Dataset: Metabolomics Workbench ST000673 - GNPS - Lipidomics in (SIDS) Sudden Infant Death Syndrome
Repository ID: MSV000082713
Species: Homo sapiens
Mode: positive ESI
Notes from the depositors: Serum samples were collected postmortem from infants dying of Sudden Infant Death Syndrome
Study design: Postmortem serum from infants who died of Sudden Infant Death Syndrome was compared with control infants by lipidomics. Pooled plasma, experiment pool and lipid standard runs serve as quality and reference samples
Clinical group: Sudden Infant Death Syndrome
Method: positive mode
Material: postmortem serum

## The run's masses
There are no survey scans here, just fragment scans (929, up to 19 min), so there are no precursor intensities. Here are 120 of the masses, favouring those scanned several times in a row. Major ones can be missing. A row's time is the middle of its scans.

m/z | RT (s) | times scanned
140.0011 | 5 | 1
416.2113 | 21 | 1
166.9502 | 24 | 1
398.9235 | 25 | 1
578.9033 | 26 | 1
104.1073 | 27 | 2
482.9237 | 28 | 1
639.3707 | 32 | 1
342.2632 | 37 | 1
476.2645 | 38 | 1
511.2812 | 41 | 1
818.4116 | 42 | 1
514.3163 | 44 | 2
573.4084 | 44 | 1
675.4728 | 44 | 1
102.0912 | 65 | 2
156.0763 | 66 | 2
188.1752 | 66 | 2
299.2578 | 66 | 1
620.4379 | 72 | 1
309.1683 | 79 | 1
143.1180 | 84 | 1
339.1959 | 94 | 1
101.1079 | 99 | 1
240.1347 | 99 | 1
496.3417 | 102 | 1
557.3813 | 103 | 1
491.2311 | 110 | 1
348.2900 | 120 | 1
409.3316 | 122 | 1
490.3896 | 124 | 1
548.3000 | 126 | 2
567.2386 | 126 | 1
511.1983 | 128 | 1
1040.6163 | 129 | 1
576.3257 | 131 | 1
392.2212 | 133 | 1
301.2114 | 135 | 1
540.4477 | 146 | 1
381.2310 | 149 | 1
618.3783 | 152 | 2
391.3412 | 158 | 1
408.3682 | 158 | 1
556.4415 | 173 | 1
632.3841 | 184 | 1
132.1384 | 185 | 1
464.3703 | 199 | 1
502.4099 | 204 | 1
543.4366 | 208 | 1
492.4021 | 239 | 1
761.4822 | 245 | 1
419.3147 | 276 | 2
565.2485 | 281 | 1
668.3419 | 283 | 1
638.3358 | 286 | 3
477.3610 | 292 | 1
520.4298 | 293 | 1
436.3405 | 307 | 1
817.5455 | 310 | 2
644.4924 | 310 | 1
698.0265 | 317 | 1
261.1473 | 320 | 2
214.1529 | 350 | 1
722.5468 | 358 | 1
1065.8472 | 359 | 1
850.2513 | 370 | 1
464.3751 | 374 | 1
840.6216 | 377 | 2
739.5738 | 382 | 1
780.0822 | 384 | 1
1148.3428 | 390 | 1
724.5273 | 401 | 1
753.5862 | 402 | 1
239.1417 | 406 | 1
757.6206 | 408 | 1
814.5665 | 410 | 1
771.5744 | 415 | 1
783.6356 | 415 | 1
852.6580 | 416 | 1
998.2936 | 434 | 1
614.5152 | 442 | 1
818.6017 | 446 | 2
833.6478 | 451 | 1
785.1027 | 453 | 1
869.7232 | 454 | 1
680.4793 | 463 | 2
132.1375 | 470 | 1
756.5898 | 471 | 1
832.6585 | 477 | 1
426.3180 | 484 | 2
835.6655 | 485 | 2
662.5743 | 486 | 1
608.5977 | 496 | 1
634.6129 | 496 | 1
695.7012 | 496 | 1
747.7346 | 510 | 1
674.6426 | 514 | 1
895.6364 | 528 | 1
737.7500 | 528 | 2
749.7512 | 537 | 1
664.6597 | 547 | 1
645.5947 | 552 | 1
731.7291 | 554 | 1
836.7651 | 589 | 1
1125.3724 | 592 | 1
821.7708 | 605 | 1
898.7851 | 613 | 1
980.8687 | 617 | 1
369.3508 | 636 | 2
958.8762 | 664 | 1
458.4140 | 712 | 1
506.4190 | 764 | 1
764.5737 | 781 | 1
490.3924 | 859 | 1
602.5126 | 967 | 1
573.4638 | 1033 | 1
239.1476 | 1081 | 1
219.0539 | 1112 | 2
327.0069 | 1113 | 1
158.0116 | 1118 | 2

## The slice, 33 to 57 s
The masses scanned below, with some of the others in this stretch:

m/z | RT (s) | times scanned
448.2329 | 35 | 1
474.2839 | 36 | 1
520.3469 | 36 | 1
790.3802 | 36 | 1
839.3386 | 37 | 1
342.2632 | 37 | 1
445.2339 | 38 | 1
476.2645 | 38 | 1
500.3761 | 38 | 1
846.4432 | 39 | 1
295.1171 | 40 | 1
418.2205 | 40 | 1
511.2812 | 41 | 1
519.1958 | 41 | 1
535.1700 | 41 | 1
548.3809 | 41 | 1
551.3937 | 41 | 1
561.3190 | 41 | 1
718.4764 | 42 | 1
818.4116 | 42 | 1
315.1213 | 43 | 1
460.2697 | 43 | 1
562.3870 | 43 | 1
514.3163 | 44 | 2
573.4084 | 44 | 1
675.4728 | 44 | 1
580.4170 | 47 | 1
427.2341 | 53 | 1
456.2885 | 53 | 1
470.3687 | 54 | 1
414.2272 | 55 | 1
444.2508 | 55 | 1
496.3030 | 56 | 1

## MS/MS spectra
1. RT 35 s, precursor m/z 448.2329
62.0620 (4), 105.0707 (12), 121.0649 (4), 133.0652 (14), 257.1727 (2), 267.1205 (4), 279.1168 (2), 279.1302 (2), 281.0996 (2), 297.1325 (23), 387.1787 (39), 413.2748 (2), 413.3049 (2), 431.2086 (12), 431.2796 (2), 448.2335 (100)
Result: C24H34NO7+; most likely C24H30O7 as [M+NH4]+. No structure assigned. A better scan would help confirm this. (p = 0.88).
Peaks: m/z 105.0707 C8H9+; m/z 121.0649 C8H9O+; m/z 133.0652 C9H9O+; m/z 297.1325 C15H21O6+ loss of C9H13NO; m/z 387.1787 C22H27O6+ loss of C2H7NO; m/z 431.2086 C24H31O7+ loss of NH3; m/z 448.2335 precursor

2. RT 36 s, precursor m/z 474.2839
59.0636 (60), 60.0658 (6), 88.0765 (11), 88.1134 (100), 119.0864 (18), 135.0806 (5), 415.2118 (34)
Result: Losses from the precursor: C3H9N to 415.2118. Low-mass fragments fit 119.0864 C9H11+, 88.0765 C4H10NO+. No confident formula. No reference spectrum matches.

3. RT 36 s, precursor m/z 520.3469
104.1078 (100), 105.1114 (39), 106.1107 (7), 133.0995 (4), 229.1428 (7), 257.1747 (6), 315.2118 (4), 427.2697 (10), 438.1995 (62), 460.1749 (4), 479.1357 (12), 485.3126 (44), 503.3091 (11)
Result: Ion formula C26H50NO9+; adduct and structure open. (p = 0.92). Class: Hydroxy acids and derivatives. A better scan would help confirm this.
Peaks: m/z 229.1428 C12H21O4+; m/z 257.1747 C14H25O4+; m/z 427.2697 C23H39O7+; m/z 485.3126 C26H45O8+ loss of H2O + NH3

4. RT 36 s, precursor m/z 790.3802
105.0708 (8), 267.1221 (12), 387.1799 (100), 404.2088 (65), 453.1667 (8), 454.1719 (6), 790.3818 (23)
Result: Best ion formula, uncertain: C44H56NO12+. Another ion of the same compound would help confirm this. (p = 0.52).
Peaks: m/z 105.0708 C8H9+; m/z 267.1221 C14H19O5+; m/z 387.1799 C22H27O6+; m/z 404.2088 C22H30NO6+; m/z 453.1667 C29H25O5+; m/z 454.1719 C21H28NO10+; m/z 790.3818 precursor

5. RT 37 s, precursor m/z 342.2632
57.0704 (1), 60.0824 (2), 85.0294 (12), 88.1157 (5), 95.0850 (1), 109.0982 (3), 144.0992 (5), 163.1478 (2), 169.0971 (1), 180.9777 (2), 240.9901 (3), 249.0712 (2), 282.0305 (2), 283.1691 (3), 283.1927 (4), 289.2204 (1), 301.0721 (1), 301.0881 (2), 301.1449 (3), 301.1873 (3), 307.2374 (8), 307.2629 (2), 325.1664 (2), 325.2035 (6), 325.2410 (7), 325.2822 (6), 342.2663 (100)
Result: Best ion formula, uncertain: C19H36NO4+.

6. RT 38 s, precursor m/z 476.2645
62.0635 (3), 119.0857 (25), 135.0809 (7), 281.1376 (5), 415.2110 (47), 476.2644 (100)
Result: Low-mass fragments fit 135.0809 C9H11O+, 119.0857 C9H11+. No confident formula. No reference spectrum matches.

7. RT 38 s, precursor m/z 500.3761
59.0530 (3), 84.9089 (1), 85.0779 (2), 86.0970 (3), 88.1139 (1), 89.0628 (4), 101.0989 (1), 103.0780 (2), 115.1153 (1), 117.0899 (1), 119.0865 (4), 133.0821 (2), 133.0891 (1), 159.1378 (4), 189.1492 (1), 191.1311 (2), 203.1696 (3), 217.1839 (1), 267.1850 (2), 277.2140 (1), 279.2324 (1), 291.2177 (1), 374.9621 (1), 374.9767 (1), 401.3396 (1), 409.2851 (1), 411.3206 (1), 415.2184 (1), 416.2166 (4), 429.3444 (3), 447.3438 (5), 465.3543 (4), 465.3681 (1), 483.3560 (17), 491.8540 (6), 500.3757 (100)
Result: Best ion formula, uncertain: C24H54NO9+. A better scan would help confirm this.

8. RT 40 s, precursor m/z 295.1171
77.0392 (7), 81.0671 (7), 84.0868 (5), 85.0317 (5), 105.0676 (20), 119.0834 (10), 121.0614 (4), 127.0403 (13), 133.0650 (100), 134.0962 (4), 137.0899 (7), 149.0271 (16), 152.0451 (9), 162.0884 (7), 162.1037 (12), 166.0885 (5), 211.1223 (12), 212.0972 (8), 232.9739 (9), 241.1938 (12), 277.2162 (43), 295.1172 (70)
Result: Losses from the precursor: C6H10O5 to 133.0650. Low-mass fragments fit 152.0451 C6H6N3O2+, 77.0392 C6H5+. No confident formula. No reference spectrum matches.

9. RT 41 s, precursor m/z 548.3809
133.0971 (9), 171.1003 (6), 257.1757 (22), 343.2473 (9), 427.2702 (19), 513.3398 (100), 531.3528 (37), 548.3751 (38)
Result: C28H54NO9+; most likely C28H50O9 as [M+NH4]+. No structure assigned. (p = 0.81).
Peaks: m/z 257.1757 C14H25O4+; m/z 343.2473 C19H35O5+; m/z 513.3398 C28H49O8+ loss of H2O + NH3; m/z 531.3528 C28H51O9+ loss of NH3; m/z 548.3751 precursor

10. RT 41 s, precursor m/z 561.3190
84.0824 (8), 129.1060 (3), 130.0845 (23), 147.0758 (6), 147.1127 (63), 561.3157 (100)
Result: Low-mass fragments fit 147.1127 C6H15N2O2+, 147.0758 C5H11N2O3+. No confident formula. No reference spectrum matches.

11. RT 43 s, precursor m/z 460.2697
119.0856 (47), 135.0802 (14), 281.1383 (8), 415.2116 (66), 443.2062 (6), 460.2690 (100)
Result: Best ion formula, uncertain: C26H38NO6+. (p = 0.59).
Peaks: m/z 119.0856 C9H11+; m/z 135.0802 C9H11O+; m/z 281.1383 C15H21O5+ loss of C11H17NO; m/z 415.2116 C24H31O6+ loss of C2H7N; m/z 460.2690 precursor

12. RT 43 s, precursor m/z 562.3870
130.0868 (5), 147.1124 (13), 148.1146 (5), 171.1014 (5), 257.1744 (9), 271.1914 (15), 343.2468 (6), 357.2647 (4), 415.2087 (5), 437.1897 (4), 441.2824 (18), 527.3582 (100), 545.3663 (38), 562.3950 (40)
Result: Low-mass fragments fit 147.1124 C6H15N2O2+, 130.0868 C6H12NO2+. No confident formula. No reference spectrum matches.

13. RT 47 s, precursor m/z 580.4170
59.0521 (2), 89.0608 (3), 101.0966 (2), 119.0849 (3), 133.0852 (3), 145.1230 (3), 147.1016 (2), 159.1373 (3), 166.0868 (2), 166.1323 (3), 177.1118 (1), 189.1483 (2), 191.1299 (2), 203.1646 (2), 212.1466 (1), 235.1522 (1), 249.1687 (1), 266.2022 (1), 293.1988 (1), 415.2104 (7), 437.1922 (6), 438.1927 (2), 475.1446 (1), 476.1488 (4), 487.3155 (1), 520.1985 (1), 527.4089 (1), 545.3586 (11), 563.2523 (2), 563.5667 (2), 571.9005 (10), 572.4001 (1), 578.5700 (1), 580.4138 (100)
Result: Low-mass fragments fit 145.1230 C8H17O2+, 119.0849 C9H11+, 101.0966 C6H13O+. No confident formula. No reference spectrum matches.

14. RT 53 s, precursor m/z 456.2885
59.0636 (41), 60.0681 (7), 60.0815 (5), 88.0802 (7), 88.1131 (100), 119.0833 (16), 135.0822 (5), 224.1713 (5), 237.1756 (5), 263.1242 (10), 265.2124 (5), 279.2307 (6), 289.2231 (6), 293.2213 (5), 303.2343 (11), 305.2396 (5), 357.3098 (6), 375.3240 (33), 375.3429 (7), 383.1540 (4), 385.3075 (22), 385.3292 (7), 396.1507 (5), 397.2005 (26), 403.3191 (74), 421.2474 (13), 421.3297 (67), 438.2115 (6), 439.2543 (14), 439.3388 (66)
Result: Low-mass fragments fit 88.1131 C5H14N+, 60.0815 C3H10N+. No confident formula. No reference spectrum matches.

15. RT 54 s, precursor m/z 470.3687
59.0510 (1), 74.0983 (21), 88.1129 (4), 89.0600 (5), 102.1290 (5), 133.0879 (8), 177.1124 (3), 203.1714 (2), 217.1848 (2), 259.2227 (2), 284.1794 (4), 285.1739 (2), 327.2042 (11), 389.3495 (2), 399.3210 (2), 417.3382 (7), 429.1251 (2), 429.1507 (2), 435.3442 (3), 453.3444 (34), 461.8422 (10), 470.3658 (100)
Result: Ion formula C23H52NO8+; adduct and structure open. A better scan would help confirm this.

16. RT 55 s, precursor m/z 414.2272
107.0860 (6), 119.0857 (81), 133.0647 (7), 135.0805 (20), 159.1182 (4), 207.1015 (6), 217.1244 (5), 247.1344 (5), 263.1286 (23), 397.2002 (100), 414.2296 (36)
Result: Ion formula C24H32NO5+; adduct and structure open. (p = 0.99).
Peaks: m/z 107.0860 C8H11+; m/z 119.0857 C9H11+; m/z 133.0647 C9H9O+; m/z 135.0805 C9H11O+; m/z 207.1015 C12H15O3+; m/z 247.1344 C15H19O3+ loss of C9H13NO2; m/z 263.1286 C15H19O4+ loss of C9H13NO; m/z 397.2002 C24H29O5+ loss of NH3; m/z 414.2296 precursor

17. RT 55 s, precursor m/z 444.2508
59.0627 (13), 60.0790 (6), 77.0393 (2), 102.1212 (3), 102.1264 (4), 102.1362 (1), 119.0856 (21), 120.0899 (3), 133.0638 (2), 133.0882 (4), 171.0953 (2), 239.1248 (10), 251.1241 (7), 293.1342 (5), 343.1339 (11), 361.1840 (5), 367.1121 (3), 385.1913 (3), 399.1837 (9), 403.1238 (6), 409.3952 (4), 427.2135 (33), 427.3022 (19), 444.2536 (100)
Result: Low-mass fragments fit 119.0856 C9H11+, 77.0393 C6H5+. No confident formula. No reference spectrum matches.

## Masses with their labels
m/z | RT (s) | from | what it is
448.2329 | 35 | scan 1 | probably C24H30O7 [M+NH4]+
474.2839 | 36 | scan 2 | no label
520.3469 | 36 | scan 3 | probably C26H50NO9+
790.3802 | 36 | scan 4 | tentatively C44H56NO12+
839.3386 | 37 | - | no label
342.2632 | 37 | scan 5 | tentatively C19H36NO4+
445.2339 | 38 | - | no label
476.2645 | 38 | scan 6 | no label
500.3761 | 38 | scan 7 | tentatively C24H54NO9+
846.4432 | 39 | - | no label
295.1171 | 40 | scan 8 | no label
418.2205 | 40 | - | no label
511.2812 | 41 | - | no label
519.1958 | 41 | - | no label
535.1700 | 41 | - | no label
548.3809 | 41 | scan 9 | probably C28H50O9 [M+NH4]+
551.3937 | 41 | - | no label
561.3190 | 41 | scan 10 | no label
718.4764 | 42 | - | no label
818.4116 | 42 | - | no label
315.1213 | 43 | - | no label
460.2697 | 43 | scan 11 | tentatively C26H38NO6+
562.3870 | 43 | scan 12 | no label
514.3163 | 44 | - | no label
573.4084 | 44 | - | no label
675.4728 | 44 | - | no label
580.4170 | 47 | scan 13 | no label
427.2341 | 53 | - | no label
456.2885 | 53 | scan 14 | no label
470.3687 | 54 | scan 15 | probably C23H52NO8+
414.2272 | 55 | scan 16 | C24H32NO5+
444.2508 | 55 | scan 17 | no label
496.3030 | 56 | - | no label